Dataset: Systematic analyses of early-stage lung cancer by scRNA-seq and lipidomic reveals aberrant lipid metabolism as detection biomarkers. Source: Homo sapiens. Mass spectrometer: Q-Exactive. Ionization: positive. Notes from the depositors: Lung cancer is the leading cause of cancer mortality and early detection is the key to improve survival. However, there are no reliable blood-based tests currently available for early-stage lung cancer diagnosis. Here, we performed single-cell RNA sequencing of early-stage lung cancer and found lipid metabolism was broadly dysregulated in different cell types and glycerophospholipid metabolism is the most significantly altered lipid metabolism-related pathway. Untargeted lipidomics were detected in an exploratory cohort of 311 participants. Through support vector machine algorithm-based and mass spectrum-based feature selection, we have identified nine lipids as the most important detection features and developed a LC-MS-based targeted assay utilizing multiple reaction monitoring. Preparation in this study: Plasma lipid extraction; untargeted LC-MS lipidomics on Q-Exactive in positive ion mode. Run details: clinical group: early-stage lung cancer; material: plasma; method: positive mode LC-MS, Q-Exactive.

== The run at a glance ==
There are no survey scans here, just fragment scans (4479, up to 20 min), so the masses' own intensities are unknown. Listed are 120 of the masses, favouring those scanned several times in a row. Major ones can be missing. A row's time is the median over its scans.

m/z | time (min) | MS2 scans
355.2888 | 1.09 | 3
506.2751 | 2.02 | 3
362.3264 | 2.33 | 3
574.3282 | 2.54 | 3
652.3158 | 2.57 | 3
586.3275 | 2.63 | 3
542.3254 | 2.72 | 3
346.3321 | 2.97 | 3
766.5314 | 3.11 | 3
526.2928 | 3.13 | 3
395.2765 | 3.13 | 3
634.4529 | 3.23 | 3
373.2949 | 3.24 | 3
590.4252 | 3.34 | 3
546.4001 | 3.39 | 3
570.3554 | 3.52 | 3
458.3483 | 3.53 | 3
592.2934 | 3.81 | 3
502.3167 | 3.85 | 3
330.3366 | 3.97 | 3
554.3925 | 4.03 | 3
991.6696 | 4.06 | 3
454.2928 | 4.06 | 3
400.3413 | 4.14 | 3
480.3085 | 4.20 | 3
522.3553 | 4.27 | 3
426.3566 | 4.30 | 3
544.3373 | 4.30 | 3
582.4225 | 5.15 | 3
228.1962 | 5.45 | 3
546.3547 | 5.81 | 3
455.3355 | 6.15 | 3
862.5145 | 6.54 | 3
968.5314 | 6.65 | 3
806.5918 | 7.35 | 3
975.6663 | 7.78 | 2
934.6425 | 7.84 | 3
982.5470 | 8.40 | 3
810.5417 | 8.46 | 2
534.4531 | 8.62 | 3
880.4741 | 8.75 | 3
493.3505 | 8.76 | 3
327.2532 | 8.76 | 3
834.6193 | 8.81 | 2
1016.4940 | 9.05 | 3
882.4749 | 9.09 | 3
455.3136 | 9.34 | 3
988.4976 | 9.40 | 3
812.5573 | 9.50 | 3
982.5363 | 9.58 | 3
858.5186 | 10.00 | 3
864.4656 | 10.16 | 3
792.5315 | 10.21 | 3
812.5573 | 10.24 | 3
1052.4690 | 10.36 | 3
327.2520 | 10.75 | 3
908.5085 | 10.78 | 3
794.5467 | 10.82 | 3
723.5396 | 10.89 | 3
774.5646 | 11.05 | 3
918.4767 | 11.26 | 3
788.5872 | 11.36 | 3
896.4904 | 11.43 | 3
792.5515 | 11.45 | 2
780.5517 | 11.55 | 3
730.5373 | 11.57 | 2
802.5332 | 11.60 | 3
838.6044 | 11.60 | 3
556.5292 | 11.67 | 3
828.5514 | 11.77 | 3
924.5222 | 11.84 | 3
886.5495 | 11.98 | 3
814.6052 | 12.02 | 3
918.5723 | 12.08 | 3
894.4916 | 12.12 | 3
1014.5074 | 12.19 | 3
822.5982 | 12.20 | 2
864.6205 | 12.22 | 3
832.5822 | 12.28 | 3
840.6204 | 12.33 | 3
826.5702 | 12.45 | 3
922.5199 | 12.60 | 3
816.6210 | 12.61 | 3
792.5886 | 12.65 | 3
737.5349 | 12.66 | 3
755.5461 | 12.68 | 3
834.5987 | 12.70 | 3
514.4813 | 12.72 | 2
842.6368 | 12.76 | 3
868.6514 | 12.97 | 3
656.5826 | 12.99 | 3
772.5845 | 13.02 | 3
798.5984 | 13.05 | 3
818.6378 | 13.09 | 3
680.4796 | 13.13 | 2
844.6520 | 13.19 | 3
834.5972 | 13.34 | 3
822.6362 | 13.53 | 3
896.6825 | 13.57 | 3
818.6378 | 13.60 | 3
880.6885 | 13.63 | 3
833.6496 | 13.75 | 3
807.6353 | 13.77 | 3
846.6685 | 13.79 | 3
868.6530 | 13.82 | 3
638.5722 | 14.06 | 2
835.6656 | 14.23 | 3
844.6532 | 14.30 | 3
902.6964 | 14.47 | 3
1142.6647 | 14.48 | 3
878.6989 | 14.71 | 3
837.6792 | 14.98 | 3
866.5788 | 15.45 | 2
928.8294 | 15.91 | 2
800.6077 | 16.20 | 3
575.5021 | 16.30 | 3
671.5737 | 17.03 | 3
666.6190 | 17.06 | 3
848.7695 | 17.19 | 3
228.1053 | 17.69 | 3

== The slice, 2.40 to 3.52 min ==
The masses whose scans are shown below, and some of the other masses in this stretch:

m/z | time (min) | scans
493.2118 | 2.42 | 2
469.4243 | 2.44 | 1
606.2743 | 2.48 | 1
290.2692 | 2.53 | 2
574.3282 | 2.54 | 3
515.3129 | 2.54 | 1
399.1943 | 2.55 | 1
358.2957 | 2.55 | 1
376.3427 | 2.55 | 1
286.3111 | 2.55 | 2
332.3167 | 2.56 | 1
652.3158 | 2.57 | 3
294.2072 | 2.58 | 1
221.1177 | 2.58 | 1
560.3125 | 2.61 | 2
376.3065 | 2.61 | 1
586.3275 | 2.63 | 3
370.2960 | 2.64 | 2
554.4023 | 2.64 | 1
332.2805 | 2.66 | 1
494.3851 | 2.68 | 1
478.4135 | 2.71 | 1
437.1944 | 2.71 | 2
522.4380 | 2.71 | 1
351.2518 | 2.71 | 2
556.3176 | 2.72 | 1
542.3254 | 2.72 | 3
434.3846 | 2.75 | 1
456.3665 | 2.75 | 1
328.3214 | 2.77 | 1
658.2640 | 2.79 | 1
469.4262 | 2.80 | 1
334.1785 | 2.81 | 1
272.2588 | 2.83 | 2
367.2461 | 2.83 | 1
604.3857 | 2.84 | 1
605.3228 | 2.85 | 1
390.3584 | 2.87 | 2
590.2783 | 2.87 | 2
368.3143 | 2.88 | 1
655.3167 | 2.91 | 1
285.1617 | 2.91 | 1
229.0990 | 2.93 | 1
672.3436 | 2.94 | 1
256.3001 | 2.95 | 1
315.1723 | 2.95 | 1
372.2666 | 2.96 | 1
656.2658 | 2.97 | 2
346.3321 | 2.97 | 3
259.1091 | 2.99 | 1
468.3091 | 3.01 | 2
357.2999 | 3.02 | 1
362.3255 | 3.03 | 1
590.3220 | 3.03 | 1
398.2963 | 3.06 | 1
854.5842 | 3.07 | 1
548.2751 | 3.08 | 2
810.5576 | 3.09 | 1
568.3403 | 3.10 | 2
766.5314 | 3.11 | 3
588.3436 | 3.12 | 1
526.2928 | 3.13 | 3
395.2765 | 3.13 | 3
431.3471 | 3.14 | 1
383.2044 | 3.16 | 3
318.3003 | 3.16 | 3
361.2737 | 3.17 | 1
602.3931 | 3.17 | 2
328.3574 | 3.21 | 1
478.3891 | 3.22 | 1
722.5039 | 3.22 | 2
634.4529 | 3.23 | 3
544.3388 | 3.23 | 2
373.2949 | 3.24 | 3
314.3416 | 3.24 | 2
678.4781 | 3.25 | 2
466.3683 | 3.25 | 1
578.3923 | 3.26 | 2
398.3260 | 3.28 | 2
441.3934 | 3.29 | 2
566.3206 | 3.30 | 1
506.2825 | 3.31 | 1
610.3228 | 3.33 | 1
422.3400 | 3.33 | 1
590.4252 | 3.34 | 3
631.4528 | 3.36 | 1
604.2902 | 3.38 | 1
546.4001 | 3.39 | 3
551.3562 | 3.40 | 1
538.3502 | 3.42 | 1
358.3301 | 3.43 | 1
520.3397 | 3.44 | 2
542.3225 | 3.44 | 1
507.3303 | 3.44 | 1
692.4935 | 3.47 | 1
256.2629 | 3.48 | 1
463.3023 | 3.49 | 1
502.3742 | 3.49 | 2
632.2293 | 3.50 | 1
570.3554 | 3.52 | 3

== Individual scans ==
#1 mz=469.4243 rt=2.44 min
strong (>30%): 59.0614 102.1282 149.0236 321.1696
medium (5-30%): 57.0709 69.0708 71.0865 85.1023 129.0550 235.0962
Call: Tentative composition C29H57O4+.

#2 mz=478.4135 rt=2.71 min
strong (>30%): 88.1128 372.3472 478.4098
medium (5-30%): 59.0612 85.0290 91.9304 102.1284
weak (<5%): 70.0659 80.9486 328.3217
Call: Fragments with one fitting formula: 102.1284 C6H16N+, 88.1128 C5H14N+, 85.0290 C4H5O2+, 70.0659 C4H8N+, 59.0612 C2H7N2+. Candidate ion formulas, none certain: C26H56NO6+, score 0.10. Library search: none.

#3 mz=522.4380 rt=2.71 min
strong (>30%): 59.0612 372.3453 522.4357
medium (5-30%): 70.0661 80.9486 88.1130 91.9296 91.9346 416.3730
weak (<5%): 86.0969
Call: Fragments with one fitting formula: 88.1130 C5H14N+, 86.0969 C5H12N+, 70.0661 C4H8N+, 59.0612 C2H7N2+. No formula scored well. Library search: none.

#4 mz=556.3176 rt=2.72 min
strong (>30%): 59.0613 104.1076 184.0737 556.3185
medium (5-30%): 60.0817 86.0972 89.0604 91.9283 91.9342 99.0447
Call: Fragments with one fitting formula: 104.1076 C5H14NO+, 89.0604 C4H9O2+, 86.0972 C5H12N+, 60.0817 C3H10N+, 59.0613 C2H7N2+. Often a marker: 104.1076 (choline); isomers are possible. No formula scored well. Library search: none.

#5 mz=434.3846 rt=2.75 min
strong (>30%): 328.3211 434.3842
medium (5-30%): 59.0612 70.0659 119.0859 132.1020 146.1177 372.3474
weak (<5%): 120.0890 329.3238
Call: Tentative composition C24H52NO5+.
Peaks: 434.3842: C24H52NO5+ precursor | 372.3474: C22H46NO3+ loss of C2H6O2 | 328.3211: C20H42NO2+ loss of C4H10O3 | 146.1177: C7H16NO2+ | 132.1020: C6H14NO2+ | 119.0859: C9H11+ | 70.0659: C4H8N+
Ranked candidates for C24H51NO5 [M+H]+: CCCCCCCCCCCCCCN(CCOCCO)CCOCCOCCO (in silico): 0.22 | none of these: 0.78

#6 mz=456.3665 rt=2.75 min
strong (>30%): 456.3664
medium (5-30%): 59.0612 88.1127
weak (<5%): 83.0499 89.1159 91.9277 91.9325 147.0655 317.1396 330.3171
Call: Fragments with one fitting formula: 88.1127 C5H14N+, 59.0612 C2H7N2+. No formula scored well. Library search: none.

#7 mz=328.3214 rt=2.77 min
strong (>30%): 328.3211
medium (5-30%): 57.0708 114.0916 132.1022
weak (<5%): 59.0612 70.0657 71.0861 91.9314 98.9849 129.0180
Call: Tentative composition C20H42NO2+.
Peaks: 328.3211: C20H42NO2+ precursor | 132.1022: C6H14NO2+ loss of C14H28 | 114.0916: C6H12NO+ | 71.0861: C5H11+ | 70.0657: C4H8N+ | 57.0708: C4H9+

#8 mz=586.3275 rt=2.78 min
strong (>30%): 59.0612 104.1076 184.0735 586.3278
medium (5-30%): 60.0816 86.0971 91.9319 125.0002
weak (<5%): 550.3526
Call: Fragments with one fitting formula: 104.1076 C5H14NO+, 86.0971 C5H12N+, 60.0816 C3H10N+, 59.0612 C2H7N2+. Often a marker: 104.1076 (choline); isomers are possible. No formula scored well. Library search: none.

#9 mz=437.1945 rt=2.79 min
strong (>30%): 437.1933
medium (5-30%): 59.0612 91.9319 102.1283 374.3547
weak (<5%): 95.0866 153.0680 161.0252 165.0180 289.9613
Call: Tentative composition C24H30NaO6+. A better scan would help confirm this.

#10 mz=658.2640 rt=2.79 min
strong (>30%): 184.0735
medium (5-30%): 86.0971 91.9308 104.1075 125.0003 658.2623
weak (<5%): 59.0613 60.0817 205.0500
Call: Fragments with one fitting formula: 104.1075 C5H14NO+, 86.0971 C5H12N+. Often a marker: 104.1075 (choline); isomers are possible. No formula scored well. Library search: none.

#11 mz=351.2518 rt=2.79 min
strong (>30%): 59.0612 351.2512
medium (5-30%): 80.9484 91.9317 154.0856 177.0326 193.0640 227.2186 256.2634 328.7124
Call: Fragments with one fitting formula: 59.0612 C2H7N2+. No formula scored well. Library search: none.

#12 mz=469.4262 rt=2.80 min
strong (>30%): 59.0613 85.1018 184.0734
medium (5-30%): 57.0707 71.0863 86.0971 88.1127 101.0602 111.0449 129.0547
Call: Fragments with one fitting formula: 88.1127 C5H14N+, 86.0971 C5H12N+, 85.1018 C6H13+, 71.0863 C5H11+, 59.0613 C2H7N2+, 57.0707 C4H9+. No formula scored well. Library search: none.

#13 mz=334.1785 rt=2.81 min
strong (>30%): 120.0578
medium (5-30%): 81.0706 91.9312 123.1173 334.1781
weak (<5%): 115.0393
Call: Likely formula C16H28ClNO4 ([M+H]+, ion C16H29ClNO4+).
Peaks: 334.1781: C16H29ClNO4+ precursor | 123.1173: C9H15+ | 120.0578: C5H11ClN+ | 115.0393: C5H7O3+ | 81.0706: C6H9+
Ranked candidates for C16H28ClNO4 [M+H]+: CC1(C)CC(OC(=O)CCCC(=O)O)CC(C)(C)N1CCCl (in silico): 0.14 | none of these: 0.86

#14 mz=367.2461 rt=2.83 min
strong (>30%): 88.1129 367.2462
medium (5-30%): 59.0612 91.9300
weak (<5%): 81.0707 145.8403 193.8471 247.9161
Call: Composition C19H36NaO5+; not identified further. This ion alone may not settle the call.

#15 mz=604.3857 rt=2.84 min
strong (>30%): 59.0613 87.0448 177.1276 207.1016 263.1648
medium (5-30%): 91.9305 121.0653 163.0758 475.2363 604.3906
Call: Likely Cc1cc(CCC(=O)OCCOCCOCCOC(=O)CCc2cc(C)c(O)c(C(C)(C)C)c2)cc(C(C)(C)C)c1O or a close isomer (C34H50O8, [M+NH4]+).
Peaks: 604.3906: C34H54NO8+ precursor | 475.2363: C26H35O8+ loss of C8H19N | 263.1648: C16H23O3+ | 207.1016: C12H15O3+ | 177.1276: C12H17O+ | 163.0758: C10H11O2+ | 121.0653: C8H9O+ | 87.0448: C4H7O2+
Ranked candidates for C34H50O8 [M+NH4]+: Cc1cc(CCC(=O)OCCOCCOCCOC(=O)CCc2cc(C)c(O)c(C(C)(C)C)c2)cc(C(C)(C)C)c1O: 0.15 | none of these: 0.85

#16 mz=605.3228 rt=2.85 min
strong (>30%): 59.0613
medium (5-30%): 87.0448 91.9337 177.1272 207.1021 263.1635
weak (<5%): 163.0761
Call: Fragments with one fitting formula: 87.0448 C4H7O2+, 59.0613 C2H7N2+. No formula scored well. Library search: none.

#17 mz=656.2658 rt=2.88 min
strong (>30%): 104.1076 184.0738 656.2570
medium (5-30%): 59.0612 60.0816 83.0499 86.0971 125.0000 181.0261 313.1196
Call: Fragments with one fitting formula: 104.1076 C5H14NO+, 86.0971 C5H12N+, 60.0816 C3H10N+, 59.0612 C2H7N2+. Often a marker: 104.1076 (choline); isomers are possible. No formula scored well. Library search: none.

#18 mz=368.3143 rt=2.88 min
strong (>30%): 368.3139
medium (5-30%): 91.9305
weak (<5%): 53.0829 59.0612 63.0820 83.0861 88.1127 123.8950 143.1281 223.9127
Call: Tentative composition C20H43NNaO3+. This ion alone may not settle the call.

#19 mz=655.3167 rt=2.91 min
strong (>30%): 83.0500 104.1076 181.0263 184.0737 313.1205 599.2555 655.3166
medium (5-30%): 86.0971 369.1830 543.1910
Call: Mass differences fit C4H8 to 599.2555. Fragments with one fitting formula: 104.1076 C5H14NO+, 86.0971 C5H12N+. Often a marker: 104.1076 (choline); isomers are possible. Candidate ion formulas, none certain: C40H44N2NaO5+, score 0.15. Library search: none.

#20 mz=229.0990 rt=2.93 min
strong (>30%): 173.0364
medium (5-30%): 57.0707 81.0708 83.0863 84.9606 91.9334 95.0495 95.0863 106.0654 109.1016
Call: Likely formula C11H17O3P ([M+H]+, ion C11H18O3P+). Likely class: Benzene and substituted derivatives.
Peaks: 173.0364: C7H10O3P+ loss of C4H8 | 109.1016: C8H13+ loss of C3H5O3P | 95.0863: C7H11+ loss of C4H7O3P | 83.0863: C6H11+ loss of C5H7O3P | 81.0708: C6H9+ loss of C5H9O3P | 57.0707: C4H9+ loss of C7H9O3P
Ranked candidates for C11H17O3P [M+H]+: (4-tert-butylphenoxy)-methylphosphinic acid, CC(C)(C)c1ccc(OP(C)(=O)O)cc1: 0.10 | [butoxy(methyl)phosphoryl]oxybenzene, CCCCOP(C)(=O)Oc1ccccc1: 0.05 | none of these: 0.85

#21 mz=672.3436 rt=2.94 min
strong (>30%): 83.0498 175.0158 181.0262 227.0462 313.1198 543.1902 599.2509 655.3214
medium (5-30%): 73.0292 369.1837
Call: Likely formula C33H52O9P2 ([M+NH4]+, ion C33H56NO9P2+).
Peaks: 655.3214: C33H53O9P2+ loss of NH3 | 543.1902: C25H37O9P2+ loss of C8H19N | 369.1837: C19H30O5P+ | 313.1198: C15H22O5P+ | 227.0462: C10H12O4P+ | 181.0262: C5H10O5P+ | 175.0158: C6H8O4P+ | 83.0498: C5H7O+ | 73.0292: C3H5O2+
Ranked candidates for C33H52O9P2 [M+NH4]+: CC(C)(C)c1ccc(OP(=O)(O)OCC2(CO)COP(=O)(Oc3ccc(C(C)(C)C)cc3C(C)(C)C)OC2)c(C(C)(C)C)c1 (in silico): 0.13 | none of these: 0.87

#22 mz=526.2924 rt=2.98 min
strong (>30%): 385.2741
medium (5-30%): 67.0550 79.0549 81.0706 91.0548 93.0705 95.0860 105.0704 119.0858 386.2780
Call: lysophosphatidylethanolamine; LPE 22:6; C27H44NO7P; [M+H]+. The chain is known only by its carbons and double bonds.
Peaks: 119.0858: C9H11+ | 105.0704: C8H9+ | 95.0860: C7H11+ | 93.0705: C7H9+ | 91.0548: C7H7+ | 81.0706: C6H9+ | 79.0549: C6H7+ | 67.0550: C5H7+

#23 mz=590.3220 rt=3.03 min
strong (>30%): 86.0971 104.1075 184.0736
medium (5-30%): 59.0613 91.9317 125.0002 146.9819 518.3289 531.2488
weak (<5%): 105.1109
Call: Tentatively the lipid LPC 22:6 (C30H50NO7P, [M+Na]+).
Peaks: 531.2488: C27H41NaO7P+ loss of C3H9N | 518.3289: C26H49NO7P+ loss of C4HNa | 146.9819: C2H5NaO4P+ | 104.1075: C5H14NO+ | 86.0971: C5H12N+

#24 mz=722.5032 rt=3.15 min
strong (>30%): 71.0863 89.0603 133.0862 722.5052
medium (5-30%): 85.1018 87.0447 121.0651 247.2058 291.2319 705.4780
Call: Tentatively CCCCCCCCCc1ccc(OCCOCCOCCOCCOCCOCCOCCOCCOCCOCCOCCO)cc1 or a related isomer (C37H68O12, [M+NH4]+). Likely class: Phenol ethers.
Peaks: 722.5052: C37H72NO12+ precursor | 705.4780: C37H69O12+ loss of NH3 | 291.2319: C19H31O2+ | 247.2058: C17H27O+ | 133.0862: C6H13O3+ | 121.0651: C8H9O+ | 89.0603: C4H9O2+ | 87.0447: C4H7O2+ | 85.1018: C6H13+ | 71.0863: C5H11+
Ranked candidates for C37H68O12 [M+NH4]+: CCCCCCCCCc1ccc(OCCOCCOCCOCCOCCOCCOCCOCCOCCOCCOCCO)cc1: 0.37 | CCCCCCC(C)(C)c1ccc(OCCOCCOCCOCCOCCOCCOCCOCCOCCOCCOCCO)cc1: 0.11 | CCC(C)CCC(CC)c1ccc(OCCOCCOCCOCCOCCOCCOCCOCCOCCOCCOCCO)cc1: 0.06 | none of these: 0.46

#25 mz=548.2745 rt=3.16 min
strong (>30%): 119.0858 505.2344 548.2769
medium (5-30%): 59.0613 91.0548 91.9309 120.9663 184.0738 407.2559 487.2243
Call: Comes out with scan 22, and the two masses fit one molecule, C27H44NO7P, as [M+H]+ there and [M+Na]+ here. That would make the ion C27H44NNaO7P+.
Peaks: 548.2769: C27H44NNaO7P+ precursor | 505.2344: C25H39NaO7P+ loss of C2H5N | 487.2243: C25H37NaO6P+ loss of C2H7NO | 119.0858: C9H11+ | 91.0548: C7H7+

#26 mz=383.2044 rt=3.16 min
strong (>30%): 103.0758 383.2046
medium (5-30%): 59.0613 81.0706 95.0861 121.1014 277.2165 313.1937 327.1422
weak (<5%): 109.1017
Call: [M+Na]+ of C18H32O7, probably Tributyl citrate, CCCCOC(=O)CC(O)(CC(=O)OCCCC)C(=O)OCCCC. Likely class: Carboxylic acids and derivatives. This ion alone may not settle the call.
Peaks: 383.2046: C18H32NaO7+ precursor | 327.1422: C14H24NaO7+ loss of C4H8 | 277.2165: C16H30NaO2+ loss of C2H2O5 | 121.1014: C9H13+ | 109.1017: C8H13+ | 103.0758: C5H11O2+ | 95.0861: C7H11+ | 81.0706: C6H9+

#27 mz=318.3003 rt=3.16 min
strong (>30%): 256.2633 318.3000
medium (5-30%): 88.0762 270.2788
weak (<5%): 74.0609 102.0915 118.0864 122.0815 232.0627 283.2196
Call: Tentative composition C18H40NO3+.
Peaks: 318.3000: C18H40NO3+ precursor | 270.2788: C17H36NO+ loss of CH4O2 | 256.2633: C16H34NO+ loss of C2H6O2 | 122.0815: C4H12NO3+ loss of C14H28 | 118.0864: C5H12NO2+ | 102.0915: C5H12NO+ | 88.0762: C4H10NO+ | 74.0609: C3H8NO+
Ranked candidates for C18H40NO3 [M]+: CCCCCCCCCCCCCC[N+](O)(CCO)CCO (in silico): 0.10 | none of these: 0.90

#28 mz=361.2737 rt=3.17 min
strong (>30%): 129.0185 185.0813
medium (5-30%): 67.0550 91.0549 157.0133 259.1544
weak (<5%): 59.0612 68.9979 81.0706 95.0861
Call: Composition C23H37O3+; not identified further. A better scan would help confirm this. Much of the strong signal is not assigned to this ion.

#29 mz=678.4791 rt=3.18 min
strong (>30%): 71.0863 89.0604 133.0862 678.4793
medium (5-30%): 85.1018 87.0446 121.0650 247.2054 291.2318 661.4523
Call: Likely formula C35H64O11 ([M+NH4]+, ion C35H68NO11+). Likely class: Phenol ethers.
Peaks: 678.4793: C35H68NO11+ precursor | 661.4523: C35H65O11+ loss of NH3 | 291.2318: C19H31O2+ | 247.2054: C17H27O+ | 133.0862: C6H13O3+ | 121.0650: C8H9O+ | 89.0604: C4H9O2+ | 87.0446: C4H7O2+ | 85.1018: C6H13+ | 71.0863: C5H11+
Ranked candidates for C35H64O11 [M+NH4]+: CCCCCCCCCc1ccc(OCCOCCOCCOCCOCCOCCOCCOCCOCCOCCO)cc1: 0.29 | CCCCCCC(C)(C)c1ccc(OCCOCCOCCOCCOCCOCCOCCOCCOCCOCCO)cc1: 0.14 | CC(C)C(C)CC(C)(C)c1ccc(OCCOCCOCCOCCOCCOCCOCCOCCOCCOCCO)cc1: 0.06 | CC(C)CCCCCCc1ccc(OCCOCCOCCOCCOCCOCCOCCOCCOCCOCCO)cc1: 0.03 | none of these: 0.48

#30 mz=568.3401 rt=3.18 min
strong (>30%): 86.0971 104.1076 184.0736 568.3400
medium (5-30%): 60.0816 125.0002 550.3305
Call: Appears at about the same time as scan 23, and together they fit one molecule, C30H50NO7P, as [M+Na]+ there and [M+H]+ here. Fragments are those of a lysophosphatidylcholine. Mass fits LPC 22:6, C30H50NO7P, as [M+H]+.
Peaks: 568.3400: C30H51NO7P+ precursor | 550.3305: C30H49NO6P+ loss of H2O | 184.0736: C5H15NO4P+ | 125.0002: C2H6O4P+ | 104.1076: C5H14NO+ | 86.0971: C5H12N+ | 60.0816: C3H10N+

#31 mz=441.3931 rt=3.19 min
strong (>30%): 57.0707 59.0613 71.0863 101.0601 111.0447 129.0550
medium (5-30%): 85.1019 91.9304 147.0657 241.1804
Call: Likely formula C27H52O4 ([M+H]+, ion C27H53O4+). Likely class: Fatty Acyls.
Peaks: 241.1804: C14H25O3+ | 147.0657: C6H11O4+ | 129.0550: C6H9O3+ | 111.0447: C6H7O2+ | 101.0601: C5H9O2+ | 85.1019: C6H13+ | 71.0863: C5H11+ | 57.0707: C4H9+
Ranked candidates for C27H52O4 [M+H]+: CCCCCCCCCCCCCOC(=O)CCCCC(=O)OCCCCCCCC (in silico): 0.14 | none of these: 0.86

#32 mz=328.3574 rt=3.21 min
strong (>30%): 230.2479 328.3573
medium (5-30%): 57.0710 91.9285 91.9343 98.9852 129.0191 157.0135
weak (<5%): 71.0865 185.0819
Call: Likely formula C21H45NO ([M+H]+, ion C21H46NO+). Likely class: Organonitrogen compounds.
Peaks: 328.3573: C21H46NO+ precursor | 230.2479: C14H32NO+ loss of C7H14 | 71.0865: C5H11+ | 57.0710: C4H9+

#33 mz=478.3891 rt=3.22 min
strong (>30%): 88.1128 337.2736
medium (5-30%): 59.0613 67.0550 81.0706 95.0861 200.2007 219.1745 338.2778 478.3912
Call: Tentative composition C29H52NO4+.
Peaks: 478.3912: C29H52NO4+ precursor | 337.2736: C21H37O3+ loss of C8H15NO | 219.1745: C15H23O+ | 200.2007: C12H26NO+ | 95.0861: C7H11+ | 88.1128: C5H14N+ | 81.0706: C6H9+ | 67.0550: C5H7+

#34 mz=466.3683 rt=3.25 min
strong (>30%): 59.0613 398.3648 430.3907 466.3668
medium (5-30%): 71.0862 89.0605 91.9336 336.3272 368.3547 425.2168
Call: Fragments with one fitting formula: 89.0605 C4H9O2+, 71.0862 C5H11+, 59.0613 C2H7N2+. Often a marker: 89.0605 (polyethylene glycol unit); isomers are possible. No formula scored well. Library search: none.

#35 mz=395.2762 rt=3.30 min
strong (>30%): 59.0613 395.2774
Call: Tentative composition C21H40NaO5+. This ion alone may not settle the call. Much of the strong signal is not assigned to this ion.

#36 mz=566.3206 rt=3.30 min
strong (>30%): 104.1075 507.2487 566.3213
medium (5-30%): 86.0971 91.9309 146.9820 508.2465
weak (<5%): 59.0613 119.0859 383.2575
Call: Tentatively the lipid LPC 20:4 (C28H50NO7P, [M+Na]+).
Peaks: 566.3213: C28H50NNaO7P+ precursor | 508.2465: C24H40NNaO7P+ loss of C4H10 | 507.2487: C25H41NaO7P+ loss of C3H9N | 146.9820: C2H5NaO4P+ | 104.1075: C5H14NO+ | 86.0971: C5H12N+

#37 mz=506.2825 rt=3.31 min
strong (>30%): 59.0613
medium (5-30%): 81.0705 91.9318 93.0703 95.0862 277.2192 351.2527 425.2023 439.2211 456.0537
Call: Fragments with one fitting formula: 95.0862 C7H11+, 93.0703 C7H9+, 81.0705 C6H9+, 59.0613 C2H7N2+. No formula scored well. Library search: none.

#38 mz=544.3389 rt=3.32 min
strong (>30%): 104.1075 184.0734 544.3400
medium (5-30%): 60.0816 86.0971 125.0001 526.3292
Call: Comes out with scan 36, and together they fit one molecule, C28H50NO7P, as [M+Na]+ there and [M+H]+ here. Fragments are those of a lysophosphatidylcholine. Mass fits LPC 20:4, C28H50NO7P, as [M+H]+.
Peaks: 544.3400: C28H51NO7P+ precursor | 526.3292: C28H49NO6P+ loss of H2O | 184.0734: C5H15NO4P+ | 125.0001: C2H6O4P+ | 104.1075: C5H14NO+ | 86.0971: C5H12N+ | 60.0816: C3H10N+

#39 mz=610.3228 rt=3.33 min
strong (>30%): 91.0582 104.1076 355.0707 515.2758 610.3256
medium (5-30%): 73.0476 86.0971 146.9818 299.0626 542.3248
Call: Fragments with one fitting formula: 104.1076 C5H14NO+, 86.0971 C5H12N+. Often a marker: 104.1076 (choline), 86.0971 (leucine or isoleucine immonium); isomers are possible. No formula scored well. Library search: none.

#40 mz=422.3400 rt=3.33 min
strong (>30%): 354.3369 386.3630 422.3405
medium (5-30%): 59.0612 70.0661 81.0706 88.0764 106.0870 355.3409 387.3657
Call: Mass differences fit HCl to 386.3630. Fragments with one fitting formula: 106.0870 C4H12NO2+, 88.0764 C4H10NO+, 81.0706 C6H9+, 70.0661 C4H8N+, 59.0612 C2H7N2+. No formula scored well. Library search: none.

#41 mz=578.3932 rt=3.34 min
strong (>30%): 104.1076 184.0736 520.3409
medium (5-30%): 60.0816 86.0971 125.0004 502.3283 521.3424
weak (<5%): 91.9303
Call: Fragments with one fitting formula: 104.1076 C5H14NO+, 86.0971 C5H12N+, 60.0816 C3H10N+. Often a marker: 104.1076 (choline); isomers are possible. No formula scored well. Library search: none.

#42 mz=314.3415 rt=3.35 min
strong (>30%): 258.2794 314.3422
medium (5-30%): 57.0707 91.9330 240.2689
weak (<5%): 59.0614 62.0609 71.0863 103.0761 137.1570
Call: Likely formula C20H43NO ([M+H]+, ion C20H44NO+).
Peaks: 314.3422: C20H44NO+ precursor | 258.2794: C16H36NO+ loss of C4H8 | 240.2689: C16H34N+ loss of C4H10O | 71.0863: C5H11+ | 62.0609: C2H8NO+ | 57.0707: C4H9+

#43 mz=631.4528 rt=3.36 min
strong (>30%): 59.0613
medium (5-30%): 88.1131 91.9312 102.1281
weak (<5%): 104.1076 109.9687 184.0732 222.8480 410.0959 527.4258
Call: Tentative composition C33H63N2O9+. This ion alone may not settle the call.
Peaks: 104.1076: C5H14NO+ | 102.1281: C6H16N+ | 88.1131: C5H14N+ | 59.0613: C2H7N2+

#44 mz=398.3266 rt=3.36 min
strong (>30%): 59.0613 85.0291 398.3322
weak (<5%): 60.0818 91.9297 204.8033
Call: Fragments with one fitting formula: 85.0291 C4H5O2+, 59.0613 C2H7N2+. Often a marker: 85.0291 (the acylcarnitine marker); isomers are possible. No formula scored well. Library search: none.

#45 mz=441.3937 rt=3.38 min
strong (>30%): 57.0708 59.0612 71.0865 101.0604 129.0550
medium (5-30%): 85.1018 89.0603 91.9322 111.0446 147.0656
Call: Likely formula C27H52O4 ([M+H]+, ion C27H53O4+). Likely class: Fatty Acyls.
Peaks: 147.0656: C6H11O4+ | 129.0550: C6H9O3+ | 111.0446: C6H7O2+ | 101.0604: C5H9O2+ | 85.1018: C6H13+ | 71.0865: C5H11+ | 57.0708: C4H9+
Ranked candidates for C27H52O4 [M+H]+: CCCCCCCCCCCCCOC(=O)CCCCC(=O)OCCCCCCCC (in silico): 0.14 | none of these: 0.86

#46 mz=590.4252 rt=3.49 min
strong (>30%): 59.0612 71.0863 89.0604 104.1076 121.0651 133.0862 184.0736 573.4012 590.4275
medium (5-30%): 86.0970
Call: Mass differences fit NH3 to 573.4012. Fragments with one fitting formula: 104.1076 C5H14NO+, 89.0604 C4H9O2+, 86.0970 C5H12N+, 71.0863 C5H11+, 59.0612 C2H7N2+. Often a marker: 104.1076 (choline), 89.0604 (polyethylene glycol unit); isomers are possible. No formula scored well. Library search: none.

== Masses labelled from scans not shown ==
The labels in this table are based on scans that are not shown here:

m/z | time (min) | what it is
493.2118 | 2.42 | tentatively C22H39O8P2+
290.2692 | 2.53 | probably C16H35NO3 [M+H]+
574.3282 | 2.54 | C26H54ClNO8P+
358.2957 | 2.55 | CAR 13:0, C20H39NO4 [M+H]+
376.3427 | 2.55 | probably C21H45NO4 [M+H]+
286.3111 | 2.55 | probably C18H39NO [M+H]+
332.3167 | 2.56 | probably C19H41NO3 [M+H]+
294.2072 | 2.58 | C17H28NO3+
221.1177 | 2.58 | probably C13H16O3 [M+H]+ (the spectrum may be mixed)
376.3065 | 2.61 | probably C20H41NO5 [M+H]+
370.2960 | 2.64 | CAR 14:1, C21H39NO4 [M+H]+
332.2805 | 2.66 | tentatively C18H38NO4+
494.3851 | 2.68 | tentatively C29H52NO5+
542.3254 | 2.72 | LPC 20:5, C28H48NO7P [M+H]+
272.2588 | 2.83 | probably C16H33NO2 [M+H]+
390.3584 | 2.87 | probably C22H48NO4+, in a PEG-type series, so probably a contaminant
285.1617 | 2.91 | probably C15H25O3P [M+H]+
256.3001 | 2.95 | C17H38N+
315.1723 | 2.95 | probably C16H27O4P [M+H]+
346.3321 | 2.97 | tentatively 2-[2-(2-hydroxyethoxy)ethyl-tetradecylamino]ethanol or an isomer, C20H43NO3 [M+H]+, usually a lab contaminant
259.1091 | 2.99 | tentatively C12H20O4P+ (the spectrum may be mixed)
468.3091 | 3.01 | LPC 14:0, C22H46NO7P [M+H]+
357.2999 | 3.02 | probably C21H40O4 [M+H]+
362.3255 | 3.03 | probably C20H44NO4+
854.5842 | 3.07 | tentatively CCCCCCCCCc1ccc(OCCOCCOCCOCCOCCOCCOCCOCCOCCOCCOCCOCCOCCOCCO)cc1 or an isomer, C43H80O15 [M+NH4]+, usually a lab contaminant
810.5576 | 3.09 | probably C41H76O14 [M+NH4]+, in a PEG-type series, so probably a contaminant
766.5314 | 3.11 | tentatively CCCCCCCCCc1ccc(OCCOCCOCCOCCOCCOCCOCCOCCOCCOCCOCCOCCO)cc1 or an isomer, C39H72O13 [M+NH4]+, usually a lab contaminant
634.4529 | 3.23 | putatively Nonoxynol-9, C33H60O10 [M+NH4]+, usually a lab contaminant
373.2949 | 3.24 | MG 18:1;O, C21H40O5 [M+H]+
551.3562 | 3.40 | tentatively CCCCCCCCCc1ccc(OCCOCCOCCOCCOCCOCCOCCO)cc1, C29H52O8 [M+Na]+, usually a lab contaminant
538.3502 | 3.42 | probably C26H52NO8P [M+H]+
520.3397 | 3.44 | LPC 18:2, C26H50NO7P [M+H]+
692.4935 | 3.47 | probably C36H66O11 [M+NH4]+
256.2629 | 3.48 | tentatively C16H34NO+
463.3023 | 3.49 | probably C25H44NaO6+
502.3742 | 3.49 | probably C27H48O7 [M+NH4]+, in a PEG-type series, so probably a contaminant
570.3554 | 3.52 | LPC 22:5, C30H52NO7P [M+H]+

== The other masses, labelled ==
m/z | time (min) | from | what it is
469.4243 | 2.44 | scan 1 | tentatively C29H57O4+
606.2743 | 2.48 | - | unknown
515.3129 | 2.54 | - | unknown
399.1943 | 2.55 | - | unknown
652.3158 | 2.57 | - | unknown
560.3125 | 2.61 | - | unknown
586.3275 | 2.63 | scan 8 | unknown
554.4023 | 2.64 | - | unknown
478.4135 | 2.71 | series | likely a PEG-type polymer or detergent, one of a series with steps of C2H4O
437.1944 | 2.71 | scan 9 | tentatively C24H30NaO6+
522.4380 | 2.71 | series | likely a PEG-type polymer or detergent, one of a series with steps of C2H4O
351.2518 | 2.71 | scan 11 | unknown
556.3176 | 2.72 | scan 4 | unknown
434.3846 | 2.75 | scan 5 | tentatively C24H52NO5+, in a PEG-type series, so probably a contaminant
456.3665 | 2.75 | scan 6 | unknown
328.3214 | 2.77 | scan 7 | tentatively C20H42NO2+
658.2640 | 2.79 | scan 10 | unknown
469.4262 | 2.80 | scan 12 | unknown
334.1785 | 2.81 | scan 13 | probably C16H28ClNO4 [M+H]+
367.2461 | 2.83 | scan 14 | probably C19H36NaO5+
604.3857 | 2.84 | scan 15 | likely Cc1cc(CCC(=O)OCCOCCOCCOC(=O)CCc2cc(C)c(O)c(C(C)(C)C)c2)cc(C(C)(C)C)c1O or an isomer, C34H50O8 [M+NH4]+, usually a lab contaminant
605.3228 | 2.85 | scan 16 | unknown
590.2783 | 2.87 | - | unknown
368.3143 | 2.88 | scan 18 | tentatively C20H43NNaO3+
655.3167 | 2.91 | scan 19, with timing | probably [M+H]+ of the molecule that gives 672.3436 (C33H52O9P2)
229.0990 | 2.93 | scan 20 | probably C11H17O3P [M+H]+
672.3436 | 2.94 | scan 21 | probably C33H52O9P2 [M+NH4]+
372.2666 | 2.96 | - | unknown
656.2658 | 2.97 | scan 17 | unknown
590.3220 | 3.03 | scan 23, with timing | probably [M+Na]+ of the molecule that gives 568.3403 (LPC 22:6)
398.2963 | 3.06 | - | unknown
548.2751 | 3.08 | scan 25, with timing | probably [M+Na]+ of the molecule that gives 526.2928 (LPE 22:6)
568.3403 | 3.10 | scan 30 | LPC 22:6, C30H50NO7P [M+H]+
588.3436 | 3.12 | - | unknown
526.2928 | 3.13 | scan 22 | LPE 22:6, C27H44NO7P [M+H]+
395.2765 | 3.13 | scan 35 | tentatively C21H40NaO5+ (the spectrum may be mixed)
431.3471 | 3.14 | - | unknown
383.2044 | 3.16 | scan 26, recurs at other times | likely Tributyl citrate, C18H32O7 [M+Na]+, usually a lab contaminant (perhaps background, or a peak's tail)
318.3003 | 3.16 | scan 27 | tentatively C18H40NO3+
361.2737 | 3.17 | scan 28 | probably C23H37O3+ (the spectrum may be mixed)
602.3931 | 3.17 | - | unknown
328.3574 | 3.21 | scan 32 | probably C21H45NO [M+H]+
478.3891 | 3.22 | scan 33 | tentatively C29H52NO4+
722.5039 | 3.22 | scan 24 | tentatively CCCCCCCCCc1ccc(OCCOCCOCCOCCOCCOCCOCCOCCOCCOCCOCCO)cc1 or an isomer, C37H68O12 [M+NH4]+, usually a lab contaminant
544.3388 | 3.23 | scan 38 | LPC 20:4, C28H50NO7P [M+H]+
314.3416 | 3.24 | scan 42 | probably C20H43NO [M+H]+
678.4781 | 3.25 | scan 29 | probably C35H64O11 [M+NH4]+, in a PEG-type series, so probably a contaminant
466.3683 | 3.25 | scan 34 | unknown
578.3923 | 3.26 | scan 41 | unknown
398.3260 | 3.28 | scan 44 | unknown
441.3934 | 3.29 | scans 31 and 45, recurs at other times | probably C27H52O4 [M+H]+ (perhaps background, or a peak's tail)
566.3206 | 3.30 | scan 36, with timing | probably [M+Na]+ of the molecule that gives 544.3388 (LPC 20:4)
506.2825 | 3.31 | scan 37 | unknown
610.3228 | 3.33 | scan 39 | unknown
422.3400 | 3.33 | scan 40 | unknown
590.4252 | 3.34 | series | likely a PEG-type polymer or detergent, one of a series with steps of C2H4O
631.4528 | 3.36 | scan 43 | tentatively C33H63N2O9+
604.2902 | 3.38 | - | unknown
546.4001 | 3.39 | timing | probably [M+NH4]+ of the molecule that gives 551.3562 (tentatively CCCCCCCCCc1ccc(OCCOCCOCCOCCOCCOCCOCCO)cc1), usually a lab contaminant
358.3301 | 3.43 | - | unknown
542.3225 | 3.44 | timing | probably [M+Na]+ of the molecule that gives 520.3397 (LPC 18:2)
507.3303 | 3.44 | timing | probably [M+Na]+ of the molecule that gives 502.3742 (C27H48O7), in a PEG-type series, so probably a contaminant
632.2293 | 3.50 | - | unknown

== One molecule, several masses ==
- At 2.94 min, 2 masses probably come from one molecule, C33H52O9P2: 672.3436 [M+NH4]+ and 655.3167 [M+H]+.
- At 3.10 min, 2 masses probably come from one molecule, LPC 22:6 (C30H50NO7P): 568.3403 [M+H]+ and 590.3220 [M+Na]+.
- At 3.13 min, 2 masses probably come from one molecule, LPE 22:6 (C27H44NO7P): 526.2928 [M+H]+ and 548.2751 [M+Na]+.
- At 3.23 min, 2 masses probably come from one molecule, LPC 20:4 (C28H50NO7P): 544.3388 [M+H]+ and 566.3206 [M+Na]+.
- At 3.40 min, 2 masses probably come from one molecule, tentatively CCCCCCCCCc1ccc(OCCOCCOCCOCCOCCOCCOCCO)cc1 (C29H52O8), usually a lab contaminant: 551.3562 [M+Na]+ and 546.4001 [M+NH4]+.
- At 3.44 min, 2 masses probably come from one molecule, LPC 18:2 (C26H50NO7P): 520.3397 [M+H]+ and 542.3225 [M+Na]+.
- At 3.49 min, 2 masses probably come from one molecule, C27H48O7, in a PEG-type series, so probably a contaminant: 502.3742 [M+NH4]+ and 507.3303 [M+Na]+.